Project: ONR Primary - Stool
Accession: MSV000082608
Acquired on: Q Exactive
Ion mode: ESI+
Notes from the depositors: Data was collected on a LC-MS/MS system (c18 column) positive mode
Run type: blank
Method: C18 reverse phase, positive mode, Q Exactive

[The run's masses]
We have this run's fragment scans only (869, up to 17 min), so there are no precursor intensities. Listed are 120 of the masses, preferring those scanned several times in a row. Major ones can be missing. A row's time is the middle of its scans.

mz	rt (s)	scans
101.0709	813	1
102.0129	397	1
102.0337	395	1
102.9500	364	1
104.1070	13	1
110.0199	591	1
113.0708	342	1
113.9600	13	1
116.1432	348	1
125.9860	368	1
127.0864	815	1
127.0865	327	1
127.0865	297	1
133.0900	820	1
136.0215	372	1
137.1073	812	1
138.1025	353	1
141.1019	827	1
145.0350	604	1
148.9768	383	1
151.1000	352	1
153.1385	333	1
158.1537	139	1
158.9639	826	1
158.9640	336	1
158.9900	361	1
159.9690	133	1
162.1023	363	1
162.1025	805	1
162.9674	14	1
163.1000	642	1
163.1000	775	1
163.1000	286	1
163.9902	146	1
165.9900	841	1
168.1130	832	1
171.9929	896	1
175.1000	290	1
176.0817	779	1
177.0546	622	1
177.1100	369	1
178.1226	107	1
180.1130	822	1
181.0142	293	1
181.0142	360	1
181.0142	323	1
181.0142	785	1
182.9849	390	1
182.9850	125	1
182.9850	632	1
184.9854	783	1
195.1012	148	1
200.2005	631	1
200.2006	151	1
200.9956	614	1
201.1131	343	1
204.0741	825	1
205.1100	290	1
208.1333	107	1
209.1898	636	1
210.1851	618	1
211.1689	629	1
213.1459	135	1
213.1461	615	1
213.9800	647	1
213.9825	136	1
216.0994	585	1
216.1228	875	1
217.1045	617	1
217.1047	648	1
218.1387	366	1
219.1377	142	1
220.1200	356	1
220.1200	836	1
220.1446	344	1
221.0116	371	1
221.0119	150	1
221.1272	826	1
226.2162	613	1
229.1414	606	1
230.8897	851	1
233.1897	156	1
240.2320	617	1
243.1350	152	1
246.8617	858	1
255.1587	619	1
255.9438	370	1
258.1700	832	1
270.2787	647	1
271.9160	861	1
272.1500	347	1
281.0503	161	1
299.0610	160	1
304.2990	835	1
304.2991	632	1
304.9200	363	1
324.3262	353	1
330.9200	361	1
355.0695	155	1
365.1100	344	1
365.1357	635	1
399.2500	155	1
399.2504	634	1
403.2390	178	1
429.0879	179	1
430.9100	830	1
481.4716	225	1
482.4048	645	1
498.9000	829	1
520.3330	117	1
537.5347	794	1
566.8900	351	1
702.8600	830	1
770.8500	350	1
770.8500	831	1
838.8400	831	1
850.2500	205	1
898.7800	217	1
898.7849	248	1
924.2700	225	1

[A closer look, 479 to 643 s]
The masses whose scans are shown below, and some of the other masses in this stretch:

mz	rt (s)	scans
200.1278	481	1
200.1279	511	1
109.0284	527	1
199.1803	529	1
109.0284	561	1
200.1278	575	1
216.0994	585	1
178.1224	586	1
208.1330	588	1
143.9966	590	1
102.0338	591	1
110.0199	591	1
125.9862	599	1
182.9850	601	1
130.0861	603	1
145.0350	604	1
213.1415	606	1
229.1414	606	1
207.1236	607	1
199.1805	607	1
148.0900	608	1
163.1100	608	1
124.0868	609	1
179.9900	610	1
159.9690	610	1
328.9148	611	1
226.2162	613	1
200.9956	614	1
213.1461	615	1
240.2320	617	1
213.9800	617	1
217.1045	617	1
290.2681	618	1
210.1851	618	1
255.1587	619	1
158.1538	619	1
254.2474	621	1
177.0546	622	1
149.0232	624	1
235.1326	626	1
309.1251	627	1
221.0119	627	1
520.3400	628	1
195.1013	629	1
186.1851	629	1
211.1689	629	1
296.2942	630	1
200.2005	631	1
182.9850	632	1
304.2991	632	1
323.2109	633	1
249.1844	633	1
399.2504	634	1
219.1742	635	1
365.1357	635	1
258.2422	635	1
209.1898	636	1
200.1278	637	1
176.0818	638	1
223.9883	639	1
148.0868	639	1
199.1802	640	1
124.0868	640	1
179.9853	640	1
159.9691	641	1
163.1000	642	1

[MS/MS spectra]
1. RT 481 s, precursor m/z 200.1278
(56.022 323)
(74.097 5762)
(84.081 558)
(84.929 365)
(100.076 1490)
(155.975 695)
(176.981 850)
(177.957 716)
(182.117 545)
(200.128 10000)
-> Ion formula C10H18NO3+; adduct and structure open.
Peak assignments:
200.128 = C10H18NO3+ (precursor)
182.117 = C10H16NO2+ loss of H2O
100.076 = C5H10NO+ loss of C5H8O2
84.081 = C5H10N+ loss of C5H8O3
74.097 = C4H12N+ loss of C6H6O3

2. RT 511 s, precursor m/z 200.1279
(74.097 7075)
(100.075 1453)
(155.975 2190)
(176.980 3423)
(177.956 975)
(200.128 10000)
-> Ion formula C10H18NO3+; adduct and structure open.
Peak assignments:
200.128 = C10H18NO3+ (precursor)
100.075 = C5H10NO+ loss of C5H8O2
74.097 = C4H12N+ loss of C6H6O3

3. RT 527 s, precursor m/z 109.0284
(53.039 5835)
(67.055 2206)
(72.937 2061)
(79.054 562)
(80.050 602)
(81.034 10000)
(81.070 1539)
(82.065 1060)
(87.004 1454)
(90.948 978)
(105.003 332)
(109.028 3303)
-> Ion formula C6H5O2+; adduct and structure open.
Peak assignments:
109.028 = C6H5O2+ (precursor)
81.034 = C5H5O+ loss of CO
53.039 = C4H5+ loss of C2O2
Possible structures (probability):
5-Hydroxymethyl-2-furancarboxaldehyde, O=Cc1ccc(CO)o1 as [M+H-H2O]+ 0.09
pyrylium-3-carbaldehyde, O=Cc1ccc[o+]c1 as [M]+ 0.04
1,4-benzoquinone, O=C1C=CC(=O)C=C1 as [M+H]+ 0.04
4-oxohexa-2,5-dienoic acid, C=CC(=O)C=CC(=O)O as [M+H-H2O]+ 0.04
something else 0.79

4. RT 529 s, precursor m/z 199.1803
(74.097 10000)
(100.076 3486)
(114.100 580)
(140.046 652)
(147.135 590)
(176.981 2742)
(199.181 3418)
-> C11H23N2O+; most likely C11H22N2O as [M+H]+. No structure assigned. Likely class: Organic carbonic acids and derivatives.
Peak assignments:
199.181 = C11H23N2O+ (precursor)
100.076 = C5H10NO+ loss of C6H13N
74.097 = C4H12N+ loss of C7H11NO
Possible structures for C11H22N2O [M+H]+ (probability):
3-cyclohexyl-1,1-diethylurea, CCN(CC)C(=O)NC1CCCCC1 0.11
something else 0.89

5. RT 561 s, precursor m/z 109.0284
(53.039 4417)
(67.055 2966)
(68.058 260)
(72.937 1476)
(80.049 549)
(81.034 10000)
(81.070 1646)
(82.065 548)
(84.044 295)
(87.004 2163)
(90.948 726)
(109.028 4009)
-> Ion formula C6H5O2+; adduct and structure open.
Peak assignments:
109.028 = C6H5O2+ (precursor)
81.034 = C5H5O+ loss of CO
53.039 = C4H5+ loss of C2O2
Possible structures (probability):
5-Hydroxymethyl-2-furancarboxaldehyde, O=Cc1ccc(CO)o1 as [M+H-H2O]+ 0.09
pyrylium-3-carbaldehyde, O=Cc1ccc[o+]c1 as [M]+ 0.04
1,4-benzoquinone, O=C1C=CC(=O)C=C1 as [M+H]+ 0.04
4-oxohexa-2,5-dienoic acid, C=CC(=O)C=CC(=O)O as [M+H-H2O]+ 0.04
something else 0.79

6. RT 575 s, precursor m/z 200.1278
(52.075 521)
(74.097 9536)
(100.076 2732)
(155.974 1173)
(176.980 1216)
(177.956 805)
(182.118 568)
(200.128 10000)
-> Ion formula C10H18NO3+; adduct and structure open.
Peak assignments:
200.128 = C10H18NO3+ (precursor)
182.118 = C10H16NO2+ loss of H2O
100.076 = C5H10NO+ loss of C5H8O2
74.097 = C4H12N+ loss of C6H6O3

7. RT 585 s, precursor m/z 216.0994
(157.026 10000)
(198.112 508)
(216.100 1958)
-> Ion formula C11H15NNaO2+; adduct and structure open. This ion alone may not settle the call.
Peak assignments:
216.100 = C11H15NNaO2+ (precursor)
157.026 = C8H6NaO2+ loss of C3H9N

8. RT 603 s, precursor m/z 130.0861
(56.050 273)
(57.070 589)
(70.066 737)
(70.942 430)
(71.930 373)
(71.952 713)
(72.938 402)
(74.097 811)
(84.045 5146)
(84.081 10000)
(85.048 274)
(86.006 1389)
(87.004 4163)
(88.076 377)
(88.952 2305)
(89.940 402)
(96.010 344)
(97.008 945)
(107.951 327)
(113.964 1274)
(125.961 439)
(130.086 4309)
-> C6H12NO2+; most likely C6H11NO2 as [M+H]+. No structure assigned.
Peak assignments:
130.086 = C6H12NO2+ (precursor)
84.081 = C5H10N+ loss of CH2O2
84.045 = C4H6NO+ loss of C2H6O
74.097 = C4H12N+ loss of C2O2
70.066 = C4H8N+ loss of C2H4O2
57.070 = C4H9+ loss of C2H3NO2
Possible structures for C6H11NO2 [M+H]+ (probability):
Pipecolic acid, O=C(O)C1CCCCN1 0.33
N-Methyl-L-proline, CN1CCCC1C(=O)O 0.04
4-Methyl-2-pyroolidine carboxylic acid, CC1CNC(C(=O)O)C1 0.04
something else 0.59

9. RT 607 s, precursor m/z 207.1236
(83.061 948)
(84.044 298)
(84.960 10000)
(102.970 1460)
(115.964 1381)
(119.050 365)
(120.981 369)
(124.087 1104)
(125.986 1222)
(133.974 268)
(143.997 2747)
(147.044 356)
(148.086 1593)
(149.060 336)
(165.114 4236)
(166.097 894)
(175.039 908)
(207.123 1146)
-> Tentative composition C10H15N4O+. The call may need more than this one scan. Much of the strong signal is not assigned to this ion.

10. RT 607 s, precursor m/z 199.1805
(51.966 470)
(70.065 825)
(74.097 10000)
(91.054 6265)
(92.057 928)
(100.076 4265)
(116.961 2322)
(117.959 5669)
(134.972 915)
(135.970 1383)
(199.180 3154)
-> C11H23N2O+; most likely C11H22N2O as [M+H]+. No structure assigned. Likely class: Organic carbonic acids and derivatives.
Peak assignments:
199.180 = C11H23N2O+ (precursor)
100.076 = C5H10NO+ loss of C6H13N
91.054 = C7H7+
74.097 = C4H12N+ loss of C7H11NO
70.065 = C4H8N+ loss of C7H15NO
Possible structures for C11H22N2O [M+H]+ (probability):
3-cyclohexyl-1,1-diethylurea, CCN(CC)C(=O)NC1CCCCC1 0.21
something else 0.79

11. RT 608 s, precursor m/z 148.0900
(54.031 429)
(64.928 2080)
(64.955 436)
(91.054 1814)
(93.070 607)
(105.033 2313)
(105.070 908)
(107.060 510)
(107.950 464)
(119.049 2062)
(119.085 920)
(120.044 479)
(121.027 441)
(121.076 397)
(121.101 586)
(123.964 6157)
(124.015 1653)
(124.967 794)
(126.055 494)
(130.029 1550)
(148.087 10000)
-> Small ions: 93.070 C7H9+, 91.054 C7H7+. Often a marker: 91.054 (benzyl or tropylium); isomers are possible.

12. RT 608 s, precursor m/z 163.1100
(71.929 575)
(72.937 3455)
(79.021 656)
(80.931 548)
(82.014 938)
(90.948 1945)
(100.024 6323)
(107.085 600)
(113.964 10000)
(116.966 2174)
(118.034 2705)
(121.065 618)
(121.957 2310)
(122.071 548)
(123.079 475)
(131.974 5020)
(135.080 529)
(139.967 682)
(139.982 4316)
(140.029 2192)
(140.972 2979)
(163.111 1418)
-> Small ions: 122.071 C6H8N3+, 107.085 C8H11+.

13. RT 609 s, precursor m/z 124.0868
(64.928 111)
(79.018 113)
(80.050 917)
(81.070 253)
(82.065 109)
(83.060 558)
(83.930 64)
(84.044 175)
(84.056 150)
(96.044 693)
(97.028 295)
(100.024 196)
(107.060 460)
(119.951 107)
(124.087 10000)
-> Ion formula C6H10N3+; adduct and structure open.
Peak assignments:
124.087 = C6H10N3+ (precursor)
107.060 = C6H7N2+ loss of NH3
84.056 = C3H6N3+ loss of C3H4
83.060 = C4H7N2+ loss of C2H3N
82.065 = C5H8N+ loss of CH2N2
80.050 = C5H6N+ loss of CH4N2

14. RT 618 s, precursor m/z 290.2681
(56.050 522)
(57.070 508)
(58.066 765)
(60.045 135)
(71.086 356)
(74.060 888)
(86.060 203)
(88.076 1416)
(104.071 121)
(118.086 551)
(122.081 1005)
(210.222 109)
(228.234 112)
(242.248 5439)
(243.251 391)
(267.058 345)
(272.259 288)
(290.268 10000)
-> Ion formula C16H36NO3+; adduct and structure open. Likely class: Organonitrogen compounds.
Peak assignments:
290.268 = C16H36NO3+ (precursor)
272.259 = C16H34NO2+ loss of H2O
242.248 = C15H32NO+ loss of CH4O2
122.081 = C4H12NO3+ loss of C12H24
118.086 = C5H12NO2+ loss of C11H24O
88.076 = C4H10NO+
74.060 = C3H8NO+
71.086 = C5H11+
58.066 = C3H8N+
57.070 = C4H9+
56.050 = C3H6N+

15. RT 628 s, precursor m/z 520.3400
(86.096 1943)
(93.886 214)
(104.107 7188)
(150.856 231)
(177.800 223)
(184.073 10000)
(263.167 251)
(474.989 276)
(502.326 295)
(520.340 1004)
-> Level 3: LPC 18:2 | C26H50NO7P | [M+H]+. Double-bond position and branching are not determined.
Peak assignments:
520.340 = C26H51NO7P+ (precursor)
184.073 = C5H15NO4P+
104.107 = C5H14NO+
86.096 = C5H12N+

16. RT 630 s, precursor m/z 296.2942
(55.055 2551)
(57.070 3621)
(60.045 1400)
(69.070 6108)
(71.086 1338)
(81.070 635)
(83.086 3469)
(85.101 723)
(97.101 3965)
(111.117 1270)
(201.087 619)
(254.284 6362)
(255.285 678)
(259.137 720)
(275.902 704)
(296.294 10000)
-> Ion formula C19H38NO+; adduct and structure open.
Peak assignments:
296.294 = C19H38NO+ (precursor)
254.284 = C17H36N+ loss of C2H2O
111.117 = C8H15+ loss of C11H23NO
97.101 = C7H13+ loss of C12H25NO
85.101 = C6H13+
83.086 = C6H11+
81.070 = C6H9+
71.086 = C5H11+
69.070 = C5H9+
60.045 = C2H6NO+
57.070 = C4H9+
55.055 = C4H7+

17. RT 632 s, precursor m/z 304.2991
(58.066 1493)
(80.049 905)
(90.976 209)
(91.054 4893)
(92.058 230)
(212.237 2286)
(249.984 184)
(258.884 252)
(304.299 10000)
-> Ion formula C21H38N+; adduct and structure open. Likely class: Benzene and substituted derivatives.
Peak assignments:
304.299 = C21H38N+ (precursor)
212.237 = C14H30N+ loss of C7H8
91.054 = C7H7+
80.049 = C5H6N+
58.066 = C3H8N+

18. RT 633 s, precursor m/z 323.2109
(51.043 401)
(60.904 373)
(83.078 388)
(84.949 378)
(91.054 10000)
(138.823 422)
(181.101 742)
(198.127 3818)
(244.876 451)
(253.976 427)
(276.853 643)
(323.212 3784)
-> C21H27N2O+; most likely C21H26N2O as [M+H]+. No structure assigned. Likely class: Benzene and substituted derivatives.
Peak assignments:
323.212 = C21H27N2O+ (precursor)
198.127 = C14H16N+ loss of C7H11NO
181.101 = C14H13+ loss of C7H14N2O
91.054 = C7H7+
Possible structures for C21H26N2O [M+H]+ (probability):
3-Cyclohexyl-1,1-dibenzylurea, O=C(NC1CCCCC1)N(Cc1ccccc1)Cc1ccccc1 0.23
something else 0.77

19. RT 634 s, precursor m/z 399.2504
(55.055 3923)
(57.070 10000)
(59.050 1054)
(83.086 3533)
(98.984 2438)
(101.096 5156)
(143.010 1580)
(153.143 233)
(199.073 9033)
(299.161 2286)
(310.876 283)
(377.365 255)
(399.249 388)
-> Ion formula C18H40O7P+; adduct and structure open. Likely class: Organic phosphoric acids and derivatives.
Peak assignments:
399.249 = C18H40O7P+ (precursor)
299.161 = C12H28O6P+ loss of C6H12O
199.073 = C6H16O5P+
143.010 = C2H8O5P+
101.096 = C6H13O+
98.984 = H4O4P+
83.086 = C6H11+
59.050 = C3H7O+
57.070 = C4H9+
55.055 = C4H7+

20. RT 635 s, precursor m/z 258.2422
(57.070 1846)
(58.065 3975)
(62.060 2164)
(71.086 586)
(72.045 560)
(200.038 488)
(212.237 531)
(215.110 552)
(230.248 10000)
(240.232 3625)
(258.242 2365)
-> C15H32NO2+; most likely C15H31NO2 as [M+H]+. No structure assigned. Likely class: Carboxylic acids and derivatives.
Peak assignments:
258.242 = C15H32NO2+ (precursor)
240.232 = C15H30NO+ loss of H2O
230.248 = C14H32NO+ loss of CO
212.237 = C14H30N+ loss of CH2O2
72.045 = C3H6NO+ loss of C12H26O
71.086 = C5H11+ loss of C10H21NO2
62.060 = C2H8NO+ loss of C13H24O
58.065 = C3H8N+
57.070 = C4H9+
Possible structures for C15H31NO2 [M+H]+ (probability):
CCCCCCCCCCCCN(C=O)CCO (in silico) 0.20
something else 0.80

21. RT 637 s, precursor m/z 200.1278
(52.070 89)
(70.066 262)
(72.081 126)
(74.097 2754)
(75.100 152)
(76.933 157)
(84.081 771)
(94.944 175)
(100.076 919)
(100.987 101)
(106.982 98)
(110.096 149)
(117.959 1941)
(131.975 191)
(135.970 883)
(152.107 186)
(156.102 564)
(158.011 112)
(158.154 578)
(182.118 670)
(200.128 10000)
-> Ion formula C10H18NO3+; adduct and structure open.
Peak assignments:
200.128 = C10H18NO3+ (precursor)
182.118 = C10H16NO2+ loss of H2O
156.102 = C8H14NO2+ loss of C2H4O
152.107 = C9H14NO+ loss of CH4O2
110.096 = C7H12N+ loss of C3H6O3
100.076 = C5H10NO+ loss of C5H8O2
84.081 = C5H10N+ loss of C5H8O3
74.097 = C4H12N+ loss of C6H6O3
72.081 = C4H10N+ loss of C6H8O3
70.066 = C4H8N+ loss of C6H10O3

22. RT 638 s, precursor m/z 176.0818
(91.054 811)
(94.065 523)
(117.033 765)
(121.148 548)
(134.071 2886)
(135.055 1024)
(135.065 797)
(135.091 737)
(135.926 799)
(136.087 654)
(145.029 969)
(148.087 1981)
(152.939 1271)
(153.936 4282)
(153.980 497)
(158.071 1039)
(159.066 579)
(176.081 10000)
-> Ion formula C9H10N3O+; adduct and structure open.

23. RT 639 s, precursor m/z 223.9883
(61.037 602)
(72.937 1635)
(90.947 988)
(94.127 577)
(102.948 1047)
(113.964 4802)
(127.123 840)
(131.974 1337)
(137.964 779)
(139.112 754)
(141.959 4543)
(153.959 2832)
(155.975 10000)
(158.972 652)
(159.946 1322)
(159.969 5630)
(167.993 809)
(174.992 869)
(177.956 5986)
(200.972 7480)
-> Reads as inorganic or metal-containing ion.

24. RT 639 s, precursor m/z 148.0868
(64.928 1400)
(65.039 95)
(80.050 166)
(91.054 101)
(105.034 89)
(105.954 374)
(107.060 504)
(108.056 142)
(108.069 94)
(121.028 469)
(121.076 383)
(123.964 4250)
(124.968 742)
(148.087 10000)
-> C8H10N3+; most likely C8H9N3 as [M+H]+. No structure assigned.

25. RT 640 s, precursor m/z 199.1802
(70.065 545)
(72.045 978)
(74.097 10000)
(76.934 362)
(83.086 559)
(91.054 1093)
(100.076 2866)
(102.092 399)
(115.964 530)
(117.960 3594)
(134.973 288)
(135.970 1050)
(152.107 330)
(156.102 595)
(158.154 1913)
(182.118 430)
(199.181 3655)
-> C11H23N2O+; most likely C11H22N2O as [M+H]+. No structure assigned. Likely class: Organic carbonic acids and derivatives.
Peak assignments:
199.181 = C11H23N2O+ (precursor)
158.154 = C9H20NO+ loss of C2H3N
100.076 = C5H10NO+ loss of C6H13N
91.054 = C7H7+
83.086 = C6H11+ loss of C5H12N2O
74.097 = C4H12N+ loss of C7H11NO
72.045 = C3H6NO+ loss of C8H17N
70.065 = C4H8N+ loss of C7H15NO
Possible structures for C11H22N2O [M+H]+ (probability):
3-cyclohexyl-1,1-diethylurea, CCN(CC)C(=O)NC1CCCCC1 0.21
something else 0.79

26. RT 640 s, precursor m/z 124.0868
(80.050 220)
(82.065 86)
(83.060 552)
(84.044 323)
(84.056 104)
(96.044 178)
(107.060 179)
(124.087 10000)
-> Ion formula C6H10N3+; adduct and structure open. Likely class: Diazines.
Peak assignments:
124.087 = C6H10N3+ (precursor)
107.060 = C6H7N2+ loss of NH3
84.056 = C3H6N3+ loss of C3H4
83.060 = C4H7N2+ loss of C2H3N
82.065 = C5H8N+ loss of CH2N2
80.050 = C5H6N+ loss of CH4N2

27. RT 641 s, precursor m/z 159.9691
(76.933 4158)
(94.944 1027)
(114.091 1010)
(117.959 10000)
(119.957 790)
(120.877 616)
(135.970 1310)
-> Reads as inorganic or metal-containing ion.

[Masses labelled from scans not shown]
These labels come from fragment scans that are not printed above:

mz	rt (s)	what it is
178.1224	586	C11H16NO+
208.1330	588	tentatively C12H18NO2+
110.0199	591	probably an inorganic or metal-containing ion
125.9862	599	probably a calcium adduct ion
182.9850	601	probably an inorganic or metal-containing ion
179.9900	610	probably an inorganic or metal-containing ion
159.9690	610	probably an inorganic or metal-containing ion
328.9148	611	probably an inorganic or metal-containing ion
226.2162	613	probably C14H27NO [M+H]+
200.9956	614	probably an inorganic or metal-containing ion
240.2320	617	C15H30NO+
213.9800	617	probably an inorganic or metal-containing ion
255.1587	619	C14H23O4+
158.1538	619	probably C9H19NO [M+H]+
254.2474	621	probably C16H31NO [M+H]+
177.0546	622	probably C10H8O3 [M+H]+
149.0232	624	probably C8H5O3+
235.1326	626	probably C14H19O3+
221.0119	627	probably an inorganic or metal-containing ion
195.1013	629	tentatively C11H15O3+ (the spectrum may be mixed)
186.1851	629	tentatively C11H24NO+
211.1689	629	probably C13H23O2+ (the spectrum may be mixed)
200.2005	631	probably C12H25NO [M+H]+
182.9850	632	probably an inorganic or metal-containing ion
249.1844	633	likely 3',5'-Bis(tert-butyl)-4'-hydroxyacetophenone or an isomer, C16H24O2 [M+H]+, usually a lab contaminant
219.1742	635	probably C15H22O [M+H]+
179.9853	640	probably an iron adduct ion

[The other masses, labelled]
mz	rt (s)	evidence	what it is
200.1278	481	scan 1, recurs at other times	C10H18NO3+ (perhaps background, or a peak's tail)
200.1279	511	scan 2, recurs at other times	C10H18NO3+ (perhaps background, or a peak's tail)
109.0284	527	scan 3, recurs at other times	C6H5O2+ (perhaps background, or a peak's tail)
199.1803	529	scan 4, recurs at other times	probably C11H22N2O [M+H]+ (perhaps background, or a peak's tail)
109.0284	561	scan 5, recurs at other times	C6H5O2+ (perhaps background, or a peak's tail)
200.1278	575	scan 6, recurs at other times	C10H18NO3+ (perhaps background, or a peak's tail)
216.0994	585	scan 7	probably C11H15NNaO2+
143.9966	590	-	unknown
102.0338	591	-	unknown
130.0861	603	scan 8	probably C6H11NO2 [M+H]+
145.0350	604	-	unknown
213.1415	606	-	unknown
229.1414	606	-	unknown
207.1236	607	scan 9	tentatively C10H15N4O+ (the spectrum may be mixed)
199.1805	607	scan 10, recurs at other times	probably C11H22N2O [M+H]+ (perhaps background, or a peak's tail)
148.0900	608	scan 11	unknown
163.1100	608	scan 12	unknown
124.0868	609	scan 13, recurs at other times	C6H10N3+ (perhaps background, or a peak's tail)
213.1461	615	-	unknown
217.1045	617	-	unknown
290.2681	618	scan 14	C16H36NO3+
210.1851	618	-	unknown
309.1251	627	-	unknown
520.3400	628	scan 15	LPC 18:2, C26H50NO7P [M+H]+
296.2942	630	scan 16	C19H38NO+
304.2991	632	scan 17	C21H38N+
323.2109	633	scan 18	probably C21H26N2O [M+H]+
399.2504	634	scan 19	C18H40O7P+
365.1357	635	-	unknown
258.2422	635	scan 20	probably C15H31NO2 [M+H]+
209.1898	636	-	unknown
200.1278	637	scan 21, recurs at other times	C10H18NO3+ (perhaps background, or a peak's tail)
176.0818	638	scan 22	probably C9H10N3O+
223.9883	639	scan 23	probably an inorganic or metal-containing ion
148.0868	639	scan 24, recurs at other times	probably C8H9N3 [M+H]+ (perhaps background, or a peak's tail)
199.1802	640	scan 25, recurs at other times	probably C11H22N2O [M+H]+ (perhaps background, or a peak's tail)
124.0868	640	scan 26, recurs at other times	C6H10N3+ (perhaps background, or a peak's tail)
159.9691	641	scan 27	probably an inorganic or metal-containing ion
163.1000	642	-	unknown